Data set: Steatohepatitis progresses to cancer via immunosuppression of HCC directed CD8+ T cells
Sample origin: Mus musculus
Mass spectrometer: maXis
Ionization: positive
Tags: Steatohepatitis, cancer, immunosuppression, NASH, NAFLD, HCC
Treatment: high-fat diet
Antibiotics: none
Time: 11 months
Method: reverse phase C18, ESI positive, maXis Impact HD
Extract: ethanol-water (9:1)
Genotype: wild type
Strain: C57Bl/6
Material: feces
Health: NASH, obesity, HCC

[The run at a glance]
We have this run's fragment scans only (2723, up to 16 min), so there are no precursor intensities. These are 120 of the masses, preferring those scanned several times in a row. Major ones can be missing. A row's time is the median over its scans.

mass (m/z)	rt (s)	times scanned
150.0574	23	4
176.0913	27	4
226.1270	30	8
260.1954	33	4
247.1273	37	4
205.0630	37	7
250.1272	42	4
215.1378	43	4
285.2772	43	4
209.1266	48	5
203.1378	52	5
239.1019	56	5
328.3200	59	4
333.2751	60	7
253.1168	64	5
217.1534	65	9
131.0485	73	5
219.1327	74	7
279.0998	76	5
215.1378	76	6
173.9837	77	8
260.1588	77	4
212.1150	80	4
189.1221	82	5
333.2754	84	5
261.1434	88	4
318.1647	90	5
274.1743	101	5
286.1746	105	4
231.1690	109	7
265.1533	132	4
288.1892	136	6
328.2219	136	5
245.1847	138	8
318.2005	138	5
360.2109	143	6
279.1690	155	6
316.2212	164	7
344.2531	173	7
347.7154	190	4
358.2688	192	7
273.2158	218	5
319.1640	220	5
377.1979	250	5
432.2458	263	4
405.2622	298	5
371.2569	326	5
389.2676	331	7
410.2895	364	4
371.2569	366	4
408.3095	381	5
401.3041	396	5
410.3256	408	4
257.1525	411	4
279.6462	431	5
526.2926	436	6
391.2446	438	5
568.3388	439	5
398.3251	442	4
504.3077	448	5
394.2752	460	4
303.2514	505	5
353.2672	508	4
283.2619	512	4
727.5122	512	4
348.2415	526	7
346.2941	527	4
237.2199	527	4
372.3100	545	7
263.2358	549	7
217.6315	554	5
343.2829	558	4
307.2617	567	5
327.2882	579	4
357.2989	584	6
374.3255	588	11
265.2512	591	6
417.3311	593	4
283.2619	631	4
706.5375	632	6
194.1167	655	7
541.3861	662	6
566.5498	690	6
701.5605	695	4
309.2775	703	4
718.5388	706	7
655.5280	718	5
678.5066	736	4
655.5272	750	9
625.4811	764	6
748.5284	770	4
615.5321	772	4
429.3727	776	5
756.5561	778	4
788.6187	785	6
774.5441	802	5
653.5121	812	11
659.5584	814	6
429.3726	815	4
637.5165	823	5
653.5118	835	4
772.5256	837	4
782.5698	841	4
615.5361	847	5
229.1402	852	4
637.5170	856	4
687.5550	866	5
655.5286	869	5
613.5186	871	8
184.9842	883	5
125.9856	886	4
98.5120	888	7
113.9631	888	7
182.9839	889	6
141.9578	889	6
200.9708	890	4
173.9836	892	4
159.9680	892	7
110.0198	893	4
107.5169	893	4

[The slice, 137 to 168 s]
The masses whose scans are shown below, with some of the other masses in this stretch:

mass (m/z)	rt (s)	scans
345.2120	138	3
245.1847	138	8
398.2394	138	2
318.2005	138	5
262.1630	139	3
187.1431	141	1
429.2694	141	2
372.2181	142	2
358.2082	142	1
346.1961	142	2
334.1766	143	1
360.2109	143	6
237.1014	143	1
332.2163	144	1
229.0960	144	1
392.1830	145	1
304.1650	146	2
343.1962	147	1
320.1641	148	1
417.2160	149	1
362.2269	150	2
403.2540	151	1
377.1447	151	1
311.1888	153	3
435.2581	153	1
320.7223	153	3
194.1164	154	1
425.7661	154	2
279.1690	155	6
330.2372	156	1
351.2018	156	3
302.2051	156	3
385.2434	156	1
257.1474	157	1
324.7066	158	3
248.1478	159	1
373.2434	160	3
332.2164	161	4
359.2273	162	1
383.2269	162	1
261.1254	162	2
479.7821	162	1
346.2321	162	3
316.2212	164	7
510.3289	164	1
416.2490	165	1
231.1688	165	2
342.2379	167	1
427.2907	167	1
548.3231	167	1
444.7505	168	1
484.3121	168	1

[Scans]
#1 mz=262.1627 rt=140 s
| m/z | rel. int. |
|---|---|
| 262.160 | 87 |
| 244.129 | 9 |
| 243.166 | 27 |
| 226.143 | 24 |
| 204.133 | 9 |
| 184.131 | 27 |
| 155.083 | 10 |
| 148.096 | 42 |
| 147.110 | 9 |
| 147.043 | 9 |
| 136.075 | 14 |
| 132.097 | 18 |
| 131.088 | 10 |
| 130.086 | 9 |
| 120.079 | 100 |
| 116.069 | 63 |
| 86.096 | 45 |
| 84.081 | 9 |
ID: Tentative formulas, best first: C12H24NO5+ 0.47. Low-mass fragments fit 148.096 C6H14NO3+, 116.069 C5H10NO2+, 86.096 C5H12N+, 84.081 C5H10N+.

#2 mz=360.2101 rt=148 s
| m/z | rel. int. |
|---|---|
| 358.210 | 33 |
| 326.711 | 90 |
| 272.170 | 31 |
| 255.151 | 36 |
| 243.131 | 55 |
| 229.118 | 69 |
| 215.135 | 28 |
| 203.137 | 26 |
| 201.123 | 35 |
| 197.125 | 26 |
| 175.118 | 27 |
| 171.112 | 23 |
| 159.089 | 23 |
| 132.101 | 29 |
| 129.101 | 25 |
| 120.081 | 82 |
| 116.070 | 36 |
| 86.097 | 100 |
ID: Ion C16H30N3O6+, likely [M+H]+ of C16H29N3O6; structure open. This scan alone may not settle the call. Confidence 0.90.
Peak formulas, by exact mass: 243.131 = C11H19N2O4+ | 229.118 = C10H17N2O4+ | 203.137 = C9H19N2O3+ | 201.123 = C9H17N2O3+ | 171.112 = C8H15N2O2+ | 132.101 = C6H14NO2+ | 129.101 = C6H13N2O+ | 120.081 = C8H10N+ | 116.070 = C5H10NO2+ | 86.097 = C5H12N+

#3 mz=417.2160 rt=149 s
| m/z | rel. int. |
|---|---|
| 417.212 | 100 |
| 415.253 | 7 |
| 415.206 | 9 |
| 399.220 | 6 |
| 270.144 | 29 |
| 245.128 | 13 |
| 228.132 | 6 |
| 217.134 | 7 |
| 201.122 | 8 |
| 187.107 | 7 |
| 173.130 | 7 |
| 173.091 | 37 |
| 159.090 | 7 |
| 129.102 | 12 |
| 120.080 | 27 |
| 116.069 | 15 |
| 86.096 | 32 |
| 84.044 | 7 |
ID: Tentatively NC(Cc1ccccc1)C(=O)N1CCCC1C(=O)NCC(=O)N1CCCC1C(=O)O or a related isomer (C21H28N4O5, [M+H]+). This scan alone may not settle the call. Confidence 0.54.
Peak formulas, by exact mass: 417.212 = C21H29N4O5+ (precursor) | 270.144 = C12H20N3O4+ | 245.128 = C14H17N2O2+ | 228.132 = C10H18N3O3+ | 217.134 = C13H17N2O+ | 201.122 = C9H17N2O3+ | 187.107 = C8H15N2O3+ | 173.130 = C13H17+ | 173.091 = C7H13N2O3+ | 159.090 = C10H11N2+ | 129.102 = C6H13N2O+ | 120.080 = C8H10N+ | 86.096 = C5H12N+ | 84.044 = C4H6NO+

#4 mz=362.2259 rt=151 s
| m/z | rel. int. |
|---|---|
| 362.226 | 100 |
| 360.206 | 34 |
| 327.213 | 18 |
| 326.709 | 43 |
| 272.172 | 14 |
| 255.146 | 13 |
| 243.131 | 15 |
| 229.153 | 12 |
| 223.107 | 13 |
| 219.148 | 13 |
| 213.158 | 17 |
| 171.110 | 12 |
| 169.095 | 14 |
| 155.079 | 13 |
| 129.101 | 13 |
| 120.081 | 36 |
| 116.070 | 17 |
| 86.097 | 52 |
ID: Low-mass fragments fit 120.081 C8H10N+, 116.070 C5H10NO2+, 86.097 C5H12N+.

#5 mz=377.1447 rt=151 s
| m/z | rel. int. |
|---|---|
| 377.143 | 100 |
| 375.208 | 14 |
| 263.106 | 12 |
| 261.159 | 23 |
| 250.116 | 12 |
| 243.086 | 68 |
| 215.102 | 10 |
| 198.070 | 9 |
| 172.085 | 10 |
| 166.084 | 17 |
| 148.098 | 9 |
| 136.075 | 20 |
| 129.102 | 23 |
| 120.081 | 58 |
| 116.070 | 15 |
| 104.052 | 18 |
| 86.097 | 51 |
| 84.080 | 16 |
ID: Tentatively Riboflavin, Cc1cc2nc3c(=O)[nH]c(=O)nc-3n(CC(O)C(O)C(O)CO)c2cc1C (C17H20N4O6, [M+H]+). Confidence 0.56.
Possible structures for C17H20N4O6 [M+H]+ (probability): Riboflavin, Cc1cc2nc3c(=O)[nH]c(=O)nc-3n(CC(O)C(O)C(O)CO)c2cc1C: 56% | Cc1ccc2c(nc3c(=O)[nH]c(=O)nc-3n2CC(O)C(O)C(O)CO)c1C: 8% | other: 36%
Peak formulas, by exact mass: 377.143 = C17H21N4O6+ (precursor) | 261.159 = C15H21N2O2+ | 250.116 = C12H16N3O3+ | 215.102 = C9H15N2O4+ | 198.070 = C4H12N3O6+ | 172.085 = C10H10N3+ | 166.084 = C9H12NO2+ | 136.075 = C8H10NO+ | 129.102 = C6H13N2O+ | 120.081 = C8H10N+ | 116.070 = C5H10NO2+ | 86.097 = C5H12N+ | 84.080 = C5H10N+

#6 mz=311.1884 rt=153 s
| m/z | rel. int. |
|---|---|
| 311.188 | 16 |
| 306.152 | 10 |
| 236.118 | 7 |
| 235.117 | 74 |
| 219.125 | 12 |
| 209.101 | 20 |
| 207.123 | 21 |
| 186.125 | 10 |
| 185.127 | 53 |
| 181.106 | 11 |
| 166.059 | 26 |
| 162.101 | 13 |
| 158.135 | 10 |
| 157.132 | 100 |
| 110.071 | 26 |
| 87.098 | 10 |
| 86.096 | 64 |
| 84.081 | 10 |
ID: Low-mass fragments fit 86.096 C5H12N+, 84.081 C5H10N+.

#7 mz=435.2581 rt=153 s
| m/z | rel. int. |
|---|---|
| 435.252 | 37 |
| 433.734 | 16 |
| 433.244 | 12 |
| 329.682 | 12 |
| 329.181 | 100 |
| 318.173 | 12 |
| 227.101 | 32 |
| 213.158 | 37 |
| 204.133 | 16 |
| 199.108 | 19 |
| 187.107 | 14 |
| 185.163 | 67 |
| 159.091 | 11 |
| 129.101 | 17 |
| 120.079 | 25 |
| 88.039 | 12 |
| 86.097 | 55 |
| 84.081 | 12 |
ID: Low-mass fragments fit 88.039 C3H6NO2+, 86.097 C5H12N+, 84.081 C5H10N+.

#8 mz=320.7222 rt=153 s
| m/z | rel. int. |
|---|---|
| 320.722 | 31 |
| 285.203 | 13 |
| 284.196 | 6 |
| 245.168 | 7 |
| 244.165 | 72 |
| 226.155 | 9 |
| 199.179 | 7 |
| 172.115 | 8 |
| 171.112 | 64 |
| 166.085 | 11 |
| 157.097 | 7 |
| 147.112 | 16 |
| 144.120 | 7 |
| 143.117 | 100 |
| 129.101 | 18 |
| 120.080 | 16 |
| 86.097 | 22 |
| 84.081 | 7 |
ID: Low-mass fragments fit 120.080 C8H10N+, 86.097 C5H12N+, 84.081 C5H10N+.

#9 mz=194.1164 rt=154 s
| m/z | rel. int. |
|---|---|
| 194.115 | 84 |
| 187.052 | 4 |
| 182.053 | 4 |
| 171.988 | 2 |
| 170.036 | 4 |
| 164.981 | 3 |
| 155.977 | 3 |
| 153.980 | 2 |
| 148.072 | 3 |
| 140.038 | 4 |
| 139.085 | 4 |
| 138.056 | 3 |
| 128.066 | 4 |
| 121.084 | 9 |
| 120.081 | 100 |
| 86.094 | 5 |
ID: Likely Ethyl L-phenylalanate, CCOC(=O)C(N)Cc1ccccc1 (C11H15NO2, [M+H]+). This scan alone may not settle the call. Confidence 0.76.
Possible structures for C11H15NO2 [M+H]+ (probability): Ethyl L-phenylalanate, CCOC(=O)C(N)Cc1ccccc1: 76% | other: 24%
Peak formulas, by exact mass: 194.115 = C11H16NO2+ (precursor) | 120.081 = C8H10N+ phenylalanine immonium

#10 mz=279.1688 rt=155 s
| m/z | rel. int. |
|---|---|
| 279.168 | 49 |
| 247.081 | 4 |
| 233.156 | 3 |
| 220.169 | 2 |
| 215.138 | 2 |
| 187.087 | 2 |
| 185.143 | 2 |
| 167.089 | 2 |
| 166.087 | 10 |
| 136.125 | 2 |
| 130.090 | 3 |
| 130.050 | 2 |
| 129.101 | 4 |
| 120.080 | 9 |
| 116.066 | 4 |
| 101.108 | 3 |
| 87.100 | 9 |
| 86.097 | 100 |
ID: Ion C15H23N2O3+, likely [M+H]+ of C15H22N2O3; structure open. This scan alone may not settle the call. Confidence 0.73.
Possible structures for C15H22N2O3 [M+H]+ (probability): H-Leu-Phe-OH, CC(C)CC(N)C(=O)NC(Cc1ccccc1)C(=O)O: 13% | H-Ile-Phe, CCC(C)C(N)C(=O)NC(Cc1ccccc1)C(=O)O: 3% | other: 84%
Peak formulas, by exact mass: 279.168 = C15H23N2O3+ (precursor) | 120.080 = C8H10N+ | 86.097 = C5H12N+

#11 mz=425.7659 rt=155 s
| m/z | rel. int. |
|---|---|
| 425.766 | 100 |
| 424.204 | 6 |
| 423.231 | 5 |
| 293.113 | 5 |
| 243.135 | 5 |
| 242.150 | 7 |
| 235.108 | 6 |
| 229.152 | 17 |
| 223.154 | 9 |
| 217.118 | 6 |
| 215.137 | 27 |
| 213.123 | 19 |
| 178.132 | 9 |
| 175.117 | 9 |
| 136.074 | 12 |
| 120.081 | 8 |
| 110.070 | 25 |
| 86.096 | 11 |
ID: Low-mass fragments fit 120.081 C8H10N+, 86.096 C5H12N+.

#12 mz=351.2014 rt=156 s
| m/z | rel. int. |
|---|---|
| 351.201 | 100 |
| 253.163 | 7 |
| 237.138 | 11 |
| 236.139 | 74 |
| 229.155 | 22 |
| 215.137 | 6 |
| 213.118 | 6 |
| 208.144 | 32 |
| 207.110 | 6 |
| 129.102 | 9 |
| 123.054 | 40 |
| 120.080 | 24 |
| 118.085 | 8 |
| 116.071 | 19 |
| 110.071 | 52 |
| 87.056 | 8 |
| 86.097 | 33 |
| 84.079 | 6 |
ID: Ion formula probably C17H27N4O4+. Confidence 0.70.
Peak formulas, by exact mass: 351.201 = C17H27N4O4+ (precursor) | 253.163 = C12H21N4O2+ loss of C5H6O2 | 237.138 = C16H17N2+ | 236.139 = C12H18N3O2+ | 229.155 = C11H21N2O3+ | 215.137 = C10H19N2O3+ | 208.144 = C11H18N3O+ | 207.110 = C11H15N2O2+ | 129.102 = C6H13N2O+ | 123.054 = C6H7N2O+ | 120.080 = C8H10N+ | 118.085 = C5H12NO2+ | 116.071 = C5H10NO2+ | 110.071 = C5H8N3+ | 87.056 = C3H7N2O+ | 86.097 = C5H12N+

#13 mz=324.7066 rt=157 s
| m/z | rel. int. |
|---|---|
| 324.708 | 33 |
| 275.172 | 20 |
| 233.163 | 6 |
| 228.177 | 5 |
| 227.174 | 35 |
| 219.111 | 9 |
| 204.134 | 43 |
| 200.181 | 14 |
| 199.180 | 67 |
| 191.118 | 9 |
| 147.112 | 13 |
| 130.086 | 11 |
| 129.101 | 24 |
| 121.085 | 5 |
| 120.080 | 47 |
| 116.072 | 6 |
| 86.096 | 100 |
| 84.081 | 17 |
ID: Low-mass fragments fit 86.096 C5H12N+, 84.081 C5H10N+.

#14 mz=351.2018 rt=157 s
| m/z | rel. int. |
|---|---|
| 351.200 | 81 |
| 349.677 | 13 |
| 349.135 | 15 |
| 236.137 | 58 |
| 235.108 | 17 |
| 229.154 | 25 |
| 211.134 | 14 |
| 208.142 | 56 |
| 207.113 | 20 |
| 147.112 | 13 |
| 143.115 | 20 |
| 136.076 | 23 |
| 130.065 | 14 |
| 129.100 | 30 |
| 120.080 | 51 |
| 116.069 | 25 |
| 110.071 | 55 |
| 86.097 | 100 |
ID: Ion C17H27N4O4+, likely [M+H]+ of C17H26N4O4; structure open. This scan alone may not settle the call. Confidence 0.81.
Peak formulas, by exact mass: 351.200 = C17H27N4O4+ (precursor) | 236.137 = C12H18N3O2+ | 235.108 = C12H15N2O3+ | 229.154 = C11H21N2O3+ | 208.142 = C11H18N3O+ | 207.113 = C11H15N2O2+ | 147.112 = C6H15N2O2+ | 136.076 = C8H10NO+ | 130.065 = C9H8N+ | 120.080 = C8H10N+ | 116.069 = C5H10NO2+ | 110.071 = C5H8N3+ | 86.097 = C5H12N+

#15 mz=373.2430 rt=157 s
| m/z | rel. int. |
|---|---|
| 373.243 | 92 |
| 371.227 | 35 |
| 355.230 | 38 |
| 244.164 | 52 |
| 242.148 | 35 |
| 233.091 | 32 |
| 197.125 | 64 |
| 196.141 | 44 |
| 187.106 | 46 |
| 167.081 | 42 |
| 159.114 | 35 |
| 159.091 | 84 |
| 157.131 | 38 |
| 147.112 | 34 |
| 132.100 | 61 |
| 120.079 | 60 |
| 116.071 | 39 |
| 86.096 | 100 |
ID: Ion formula probably C17H33N4O5+. Confidence 0.80.
Possible structures for C17H32N4O5 [M+H]+ (probability): Leu-Gln-Leu, CC(C)CC(N)C(=O)NC(CCC(N)=O)C(=O)NC(CC(C)C)C(=O)O: 5% | Gln-Ile-Ile, CCC(C)C(NC(=O)C(NC(=O)C(N)CCC(N)=O)C(C)CC)C(=O)O: 5% | CCC(C)C(NC(=O)C(NC(=O)C(CCN)NC=O)C(C)CC)C(=O)O (in silico): 4% | other: 86%
Peak formulas, by exact mass: 373.243 = C17H33N4O5+ (precursor) | 355.230 = C17H31N4O4+ loss of H2O | 244.164 = C11H22N3O3+ | 242.148 = C11H20N3O3+ | 187.106 = C8H15N2O3+ | 167.081 = C8H11N2O2+ | 159.114 = C7H15N2O2+ | 159.091 = C10H11N2+ | 147.112 = C6H15N2O2+ | 116.071 = C5H10NO2+ | 86.096 = C5H12N+

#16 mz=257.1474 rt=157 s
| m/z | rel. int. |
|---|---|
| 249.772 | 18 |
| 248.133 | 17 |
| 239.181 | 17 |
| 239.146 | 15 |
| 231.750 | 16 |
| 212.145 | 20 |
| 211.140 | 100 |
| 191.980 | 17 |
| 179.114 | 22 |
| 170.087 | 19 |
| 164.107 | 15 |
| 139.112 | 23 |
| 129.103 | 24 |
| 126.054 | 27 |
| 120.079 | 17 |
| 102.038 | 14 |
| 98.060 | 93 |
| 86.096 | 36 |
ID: Ion formula C12H21N2O4+; adduct and structure open. This scan alone may not settle the call.

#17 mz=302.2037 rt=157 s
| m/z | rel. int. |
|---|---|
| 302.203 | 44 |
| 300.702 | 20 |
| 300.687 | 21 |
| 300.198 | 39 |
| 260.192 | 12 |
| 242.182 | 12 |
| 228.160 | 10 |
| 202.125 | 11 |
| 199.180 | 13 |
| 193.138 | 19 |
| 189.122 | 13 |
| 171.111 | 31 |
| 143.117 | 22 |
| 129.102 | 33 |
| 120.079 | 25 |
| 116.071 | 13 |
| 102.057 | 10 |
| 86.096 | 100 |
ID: Ion formula probably C14H28N3O4+. This scan alone may not settle the call. Confidence 0.73.
Possible structures for C14H27N3O4 [M+H]+ (probability): CC(C)CC(N)C(=O)NCC(=O)NC(CC(C)C)C(=O)O: 5% | Gly-Leu-Leu, CC(C)CC(NC(=O)C(CC(C)C)NC(=O)CN)C(=O)O: 4% | Gly-Leu-Ile, CCC(C)C(NC(=O)C(CC(C)C)NC(=O)CN)C(=O)O: 4% | other: 87%
Peak formulas, by exact mass: 302.203 = C14H28N3O4+ (precursor) | 228.160 = C12H22NO3+ loss of C2H6N2O | 199.180 = C11H23N2O+ | 189.122 = C8H17N2O3+ | 171.111 = C8H15N2O2+ | 143.117 = C7H15N2O+ | 129.102 = C6H13N2O+ | 116.071 = C5H10NO2+ | 86.096 = C5H12N+

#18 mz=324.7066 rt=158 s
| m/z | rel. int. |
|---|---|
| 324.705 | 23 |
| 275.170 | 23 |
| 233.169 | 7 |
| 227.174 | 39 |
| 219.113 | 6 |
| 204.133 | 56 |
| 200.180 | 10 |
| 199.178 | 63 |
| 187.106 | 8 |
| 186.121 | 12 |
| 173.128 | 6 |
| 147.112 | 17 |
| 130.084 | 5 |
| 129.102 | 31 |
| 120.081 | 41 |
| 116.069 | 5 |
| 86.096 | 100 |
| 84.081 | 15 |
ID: Low-mass fragments fit 120.081 C8H10N+, 116.069 C5H10NO2+, 86.096 C5H12N+, 84.081 C5H10N+.

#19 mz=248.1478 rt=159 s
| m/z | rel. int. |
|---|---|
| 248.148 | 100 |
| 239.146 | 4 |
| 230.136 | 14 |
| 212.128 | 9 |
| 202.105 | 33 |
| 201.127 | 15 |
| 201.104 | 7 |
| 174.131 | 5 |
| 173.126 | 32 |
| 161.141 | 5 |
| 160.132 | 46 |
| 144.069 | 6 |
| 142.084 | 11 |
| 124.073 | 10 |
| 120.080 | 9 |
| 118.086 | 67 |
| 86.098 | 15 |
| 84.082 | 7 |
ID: Ion formula probably C11H22NO5+. Confidence 0.55.
Possible structures for C11H21NO5 [M+H]+ (probability): CCOC(=O)CCNC(=O)C(O)C(C)(C)CO: 7% | CC(C)(CO)C(O)C(=O)NCCC(=O)CCO: 3% | other: 90%
Peak formulas, by exact mass: 248.148 = C11H22NO5+ (precursor) | 230.136 = C11H20NO4+ loss of H2O | 212.128 = C11H18NO3+ loss of 2 H2O | 202.105 = C9H16NO4+ loss of C2H6O | 160.132 = C8H18NO2+ loss of C3H4O3 | 142.084 = C7H12NO2+ | 120.080 = C8H10N+ | 118.086 = C5H12NO2+ | 84.082 = C5H10N+

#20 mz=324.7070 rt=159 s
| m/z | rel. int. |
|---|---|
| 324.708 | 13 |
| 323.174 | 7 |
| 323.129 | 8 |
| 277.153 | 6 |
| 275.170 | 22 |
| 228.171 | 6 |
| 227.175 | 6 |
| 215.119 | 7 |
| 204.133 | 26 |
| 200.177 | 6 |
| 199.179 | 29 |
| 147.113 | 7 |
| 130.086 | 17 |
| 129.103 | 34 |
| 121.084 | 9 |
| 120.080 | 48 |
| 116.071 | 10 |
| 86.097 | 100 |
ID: Low-mass fragments fit 116.071 C5H10NO2+, 86.097 C5H12N+.

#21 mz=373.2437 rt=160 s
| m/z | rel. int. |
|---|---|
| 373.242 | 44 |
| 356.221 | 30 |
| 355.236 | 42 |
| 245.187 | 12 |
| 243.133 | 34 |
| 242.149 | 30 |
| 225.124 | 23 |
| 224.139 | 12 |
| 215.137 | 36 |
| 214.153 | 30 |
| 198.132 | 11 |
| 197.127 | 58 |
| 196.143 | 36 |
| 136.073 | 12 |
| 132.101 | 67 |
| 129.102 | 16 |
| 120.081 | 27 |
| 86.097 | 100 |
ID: Ion C17H33N4O5+, likely [M+H]+ of C17H32N4O5; structure open. Confidence 0.98.
Possible structures for C17H32N4O5 [M+H]+ (probability): Gln-Leu-Leu, CC(C)CC(NC(=O)C(CC(C)C)NC(=O)C(N)CCC(N)=O)C(=O)O: 6% | Gln-Ile-Leu, CCC(C)C(NC(=O)C(N)CCC(N)=O)C(=O)NC(CC(C)C)C(=O)O: 4% | Gln-Leu-Ile, CCC(C)C(NC(=O)C(CC(C)C)NC(=O)C(N)CCC(N)=O)C(=O)O: 3% | other: 87%
Peak formulas, by exact mass: 373.242 = C17H33N4O5+ (precursor) | 355.236 = C17H31N4O4+ loss of H2O | 245.187 = C12H25N2O3+ | 243.133 = C11H19N2O4+ | 242.149 = C11H20N3O3+ | 225.124 = C11H17N2O3+ | 224.139 = C11H18N3O2+ | 215.137 = C10H19N2O3+ | 214.153 = C10H20N3O2+ | 197.127 = C10H17N2O2+ | 196.143 = C10H18N3O+ | 132.101 = C6H14NO2+ | 129.102 = C6H13N2O+ | 120.081 = C8H10N+ | 86.097 = C5H12N+

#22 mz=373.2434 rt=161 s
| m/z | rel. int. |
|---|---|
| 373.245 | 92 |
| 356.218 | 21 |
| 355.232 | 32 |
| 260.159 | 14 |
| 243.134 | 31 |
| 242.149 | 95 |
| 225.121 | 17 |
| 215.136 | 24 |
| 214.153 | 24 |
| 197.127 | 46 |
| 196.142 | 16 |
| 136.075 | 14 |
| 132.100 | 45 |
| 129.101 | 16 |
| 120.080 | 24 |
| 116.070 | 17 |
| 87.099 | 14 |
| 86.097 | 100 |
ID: Tentatively Gln-Leu-Ile, CCC(C)C(NC(=O)C(CC(C)C)NC(=O)C(N)CCC(N)=O)C(=O)O or a related isomer (C17H32N4O5, [M+H]+). Confidence 0.51.
Peak formulas, by exact mass: 373.245 = C17H33N4O5+ (precursor) | 356.218 = C17H30N3O5+ loss of NH3 | 355.232 = C17H31N4O4+ loss of H2O | 260.159 = C11H22N3O4+ | 243.134 = C11H19N2O4+ | 242.149 = C11H20N3O3+ | 225.121 = C11H17N2O3+ | 214.153 = C10H20N3O2+ | 197.127 = C10H17N2O2+ | 196.142 = C10H18N3O+ | 136.075 = C8H10NO+ | 129.101 = C6H13N2O+ | 120.080 = C8H10N+ | 116.070 = C5H10NO2+ | 86.097 = C5H12N+

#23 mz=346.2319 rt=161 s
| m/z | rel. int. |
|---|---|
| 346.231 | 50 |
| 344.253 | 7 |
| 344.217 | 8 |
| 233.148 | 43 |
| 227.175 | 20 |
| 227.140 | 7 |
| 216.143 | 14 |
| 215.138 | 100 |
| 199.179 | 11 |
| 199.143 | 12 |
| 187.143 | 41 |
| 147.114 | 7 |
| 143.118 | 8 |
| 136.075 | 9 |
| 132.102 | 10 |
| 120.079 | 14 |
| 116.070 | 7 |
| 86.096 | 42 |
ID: Tentatively Ile-Thr-Leu, CCC(C)C(N)C(=O)NC(C(=O)NC(CC(C)C)C(=O)O)C(C)O or a related isomer (C16H31N3O5, [M+H]+). Confidence 0.50.
Peak formulas, by exact mass: 346.231 = C16H32N3O5+ (precursor) | 233.148 = C10H21N2O4+ | 227.175 = C12H23N2O2+ | 215.138 = C10H19N2O3+ | 199.179 = C11H23N2O+ | 199.143 = C10H19N2O2+ | 187.143 = C9H19N2O2+ | 143.118 = C7H15N2O+ | 136.075 = C8H10NO+ | 132.102 = C6H14NO2+ | 120.079 = C8H10N+ | 116.070 = C5H10NO2+ | 86.096 = C5H12N+

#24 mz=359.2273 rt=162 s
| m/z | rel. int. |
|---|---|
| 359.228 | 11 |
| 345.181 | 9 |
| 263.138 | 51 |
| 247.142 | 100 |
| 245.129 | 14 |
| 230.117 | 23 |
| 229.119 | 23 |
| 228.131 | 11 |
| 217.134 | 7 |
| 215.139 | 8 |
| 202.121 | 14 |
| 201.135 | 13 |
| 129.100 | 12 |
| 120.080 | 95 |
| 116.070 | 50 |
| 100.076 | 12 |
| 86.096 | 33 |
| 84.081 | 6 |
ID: Ion formula probably C16H31N4O5+. Confidence 0.59.
Peak formulas, by exact mass: 359.228 = C16H31N4O5+ (precursor) | 263.138 = C14H19N2O3+ | 247.142 = C14H19N2O2+ | 245.129 = C14H17N2O2+ | 230.117 = C14H16NO2+ | 229.119 = C10H17N2O4+ | 228.131 = C10H18N3O3+ | 217.134 = C13H17N2O+ | 215.139 = C10H19N2O3+ | 202.121 = C13H16NO+ | 129.100 = C6H13N2O+ | 120.080 = C8H10N+ | 116.070 = C5H10NO2+ | 100.076 = C5H10NO+ | 86.096 = C5H12N+ | 84.081 = C5H10N+

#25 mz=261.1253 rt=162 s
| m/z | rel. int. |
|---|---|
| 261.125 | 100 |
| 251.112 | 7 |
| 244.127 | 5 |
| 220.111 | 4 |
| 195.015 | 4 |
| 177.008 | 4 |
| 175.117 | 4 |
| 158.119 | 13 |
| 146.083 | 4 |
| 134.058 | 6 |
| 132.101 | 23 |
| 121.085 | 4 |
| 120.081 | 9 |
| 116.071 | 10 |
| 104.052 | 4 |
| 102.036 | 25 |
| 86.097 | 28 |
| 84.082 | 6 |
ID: Ion C11H21N2O3S+, likely [M+H]+ of C11H20N2O3S; structure open. This scan alone may not settle the call. Confidence 0.74.
Peak formulas, by exact mass: 261.125 = C11H21N2O3S+ (precursor) | 134.058 = C8H8NO+ | 132.101 = C6H14NO2+ | 120.081 = C8H10N+ | 116.071 = C5H10NO2+ | 104.052 = C4H10NS+ | 102.036 = C4H8NS+ | 86.097 = C5H12N+

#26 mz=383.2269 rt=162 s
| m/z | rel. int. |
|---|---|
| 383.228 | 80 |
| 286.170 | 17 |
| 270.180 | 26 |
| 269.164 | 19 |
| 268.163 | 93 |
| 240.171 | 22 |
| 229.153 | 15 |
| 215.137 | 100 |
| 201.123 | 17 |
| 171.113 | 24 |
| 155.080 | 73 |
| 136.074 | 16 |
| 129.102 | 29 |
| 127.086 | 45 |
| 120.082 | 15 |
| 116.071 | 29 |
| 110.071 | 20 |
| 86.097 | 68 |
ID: Ion C18H31N4O5+, likely [M+H]+ of C18H30N4O5; structure open. Confidence 0.81.
Peak formulas, by exact mass: 383.228 = C18H31N4O5+ (precursor) | 270.180 = C13H24N3O3+ | 268.163 = C13H22N3O3+ | 229.153 = C11H21N2O3+ | 215.137 = C10H19N2O3+ | 201.123 = C9H17N2O3+ | 171.113 = C8H15N2O2+ | 155.080 = C7H11N2O2+ | 136.074 = C8H10NO+ | 129.102 = C6H13N2O+ | 127.086 = C6H11N2O+ | 120.082 = C8H10N+ | 116.071 = C5H10NO2+ | 110.071 = C5H8N3+ | 86.097 = C5H12N+

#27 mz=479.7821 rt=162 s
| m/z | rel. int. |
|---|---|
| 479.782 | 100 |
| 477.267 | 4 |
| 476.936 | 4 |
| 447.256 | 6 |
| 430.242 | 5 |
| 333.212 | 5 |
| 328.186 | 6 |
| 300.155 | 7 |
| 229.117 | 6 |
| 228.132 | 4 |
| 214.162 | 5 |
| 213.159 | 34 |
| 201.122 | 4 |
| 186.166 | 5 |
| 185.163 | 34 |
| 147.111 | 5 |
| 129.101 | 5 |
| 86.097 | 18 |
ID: Low-mass fragments fit 147.111 C6H15N2O2+, 86.097 C5H12N+.

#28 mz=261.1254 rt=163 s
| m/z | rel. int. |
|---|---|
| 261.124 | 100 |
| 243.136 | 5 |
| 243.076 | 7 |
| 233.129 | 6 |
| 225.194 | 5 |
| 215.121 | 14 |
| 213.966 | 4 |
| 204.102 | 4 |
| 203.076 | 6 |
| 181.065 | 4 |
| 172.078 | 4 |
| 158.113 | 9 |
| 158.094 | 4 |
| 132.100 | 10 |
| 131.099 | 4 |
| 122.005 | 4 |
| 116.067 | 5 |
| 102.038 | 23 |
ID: Ion C11H21N2O3S+, likely [M+H]+ of C11H20N2O3S; structure open. Confidence 0.76. Class: Carboxylic acids and derivatives. This scan alone may not settle the call.
Peak formulas, by exact mass: 261.124 = C11H21N2O3S+ (precursor) | 233.129 = C10H21N2O2S+ loss of CO | 215.121 = C10H19N2OS+ loss of CH2O2 | 181.065 = C5H13N2O3S+ loss of C6H8 | 172.078 = C8H14NOS+ loss of C3H7NO2 | 158.094 = C11H12N+ | 132.100 = C6H14NO2+ | 122.005 = C6H4NS+ | 102.038 = C4H8NS+

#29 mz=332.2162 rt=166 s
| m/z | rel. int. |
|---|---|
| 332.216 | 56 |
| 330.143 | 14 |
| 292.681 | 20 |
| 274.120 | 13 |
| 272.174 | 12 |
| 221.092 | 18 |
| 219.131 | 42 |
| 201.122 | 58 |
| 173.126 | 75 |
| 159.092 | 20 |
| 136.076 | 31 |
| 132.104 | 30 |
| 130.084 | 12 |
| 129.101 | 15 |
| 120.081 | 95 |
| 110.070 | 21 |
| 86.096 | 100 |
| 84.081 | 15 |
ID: Ion formula C15H30N3O5+; adduct and structure open. This scan alone may not settle the call. Confidence 0.90.
Possible structures for C15H29N3O5 [M+H]+ (probability): Ser-Leu-Leu, CC(C)CC(NC(=O)C(CC(C)C)NC(=O)C(N)CO)C(=O)O: 16% | Ser-Ile-Ile, CCC(C)C(NC(=O)C(NC(=O)C(N)CO)C(C)CC)C(=O)O: 13% | Ser-Ile-Leu, CCC(C)C(NC(=O)C(N)CO)C(=O)NC(CC(C)C)C(=O)O: 9% | Ser-Leu-Ile, CCC(C)C(NC(=O)C(CC(C)C)NC(=O)C(N)CO)C(=O)O: 7% | other: 55%
Peak formulas, by exact mass: 332.216 = C15H30N3O5+ (precursor) | 219.131 = C9H19N2O4+ | 201.122 = C9H17N2O3+ | 159.092 = C10H11N2+ | 136.076 = C8H10NO+ | 129.101 = C6H13N2O+ | 120.081 = C8H10N+ | 110.070 = C5H8N3+ | 86.096 = C5H12N+ | 84.081 = C5H10N+

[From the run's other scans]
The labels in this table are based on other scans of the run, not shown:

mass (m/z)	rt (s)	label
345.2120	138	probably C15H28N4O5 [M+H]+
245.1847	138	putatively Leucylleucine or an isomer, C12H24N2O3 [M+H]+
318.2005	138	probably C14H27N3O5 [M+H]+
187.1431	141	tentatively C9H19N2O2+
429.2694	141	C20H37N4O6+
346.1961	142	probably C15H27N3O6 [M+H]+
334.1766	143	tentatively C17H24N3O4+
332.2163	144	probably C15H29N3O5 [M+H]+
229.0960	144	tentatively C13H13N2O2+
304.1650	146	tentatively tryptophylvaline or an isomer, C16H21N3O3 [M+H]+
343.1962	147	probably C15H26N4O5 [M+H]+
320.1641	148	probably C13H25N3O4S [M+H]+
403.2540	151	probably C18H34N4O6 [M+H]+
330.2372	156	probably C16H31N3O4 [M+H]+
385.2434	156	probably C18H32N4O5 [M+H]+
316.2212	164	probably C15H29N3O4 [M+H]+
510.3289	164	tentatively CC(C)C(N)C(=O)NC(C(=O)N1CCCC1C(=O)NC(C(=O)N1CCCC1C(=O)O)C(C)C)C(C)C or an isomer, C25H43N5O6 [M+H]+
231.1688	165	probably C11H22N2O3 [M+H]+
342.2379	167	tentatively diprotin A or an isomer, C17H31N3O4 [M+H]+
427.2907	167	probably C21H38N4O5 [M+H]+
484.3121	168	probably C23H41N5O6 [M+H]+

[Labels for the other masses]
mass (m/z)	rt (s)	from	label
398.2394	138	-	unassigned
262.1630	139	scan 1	unassigned
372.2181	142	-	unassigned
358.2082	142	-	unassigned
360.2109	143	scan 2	probably C16H29N3O6 [M+H]+
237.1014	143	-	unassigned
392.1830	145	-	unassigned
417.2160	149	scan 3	tentatively NC(Cc1ccccc1)C(=O)N1CCCC1C(=O)NCC(=O)N1CCCC1C(=O)O or an isomer, C21H28N4O5 [M+H]+
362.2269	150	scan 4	unassigned
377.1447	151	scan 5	tentatively Riboflavin, C17H20N4O6 [M+H]+
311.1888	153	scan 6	unassigned
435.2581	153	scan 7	unassigned
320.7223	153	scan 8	unassigned
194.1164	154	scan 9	likely Ethyl L-phenylalanate, C11H15NO2 [M+H]+
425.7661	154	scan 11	unassigned
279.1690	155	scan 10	probably C15H22N2O3 [M+H]+
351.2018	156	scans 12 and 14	probably C17H26N4O4 [M+H]+
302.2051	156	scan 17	tentatively C14H28N3O4+
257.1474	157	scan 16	probably C12H21N2O4+
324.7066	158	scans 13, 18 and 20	unassigned
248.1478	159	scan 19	tentatively C11H22NO5+
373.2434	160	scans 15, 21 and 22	tentatively Gln-Leu-Ile or an isomer, C17H32N4O5 [M+H]+
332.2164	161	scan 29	probably C15H30N3O5+
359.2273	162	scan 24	tentatively C16H31N4O5+
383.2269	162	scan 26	probably C18H30N4O5 [M+H]+
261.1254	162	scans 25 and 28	probably C11H20N2O3S [M+H]+
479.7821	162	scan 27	unassigned
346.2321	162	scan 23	tentatively Ile-Thr-Leu or an isomer, C16H31N3O5 [M+H]+
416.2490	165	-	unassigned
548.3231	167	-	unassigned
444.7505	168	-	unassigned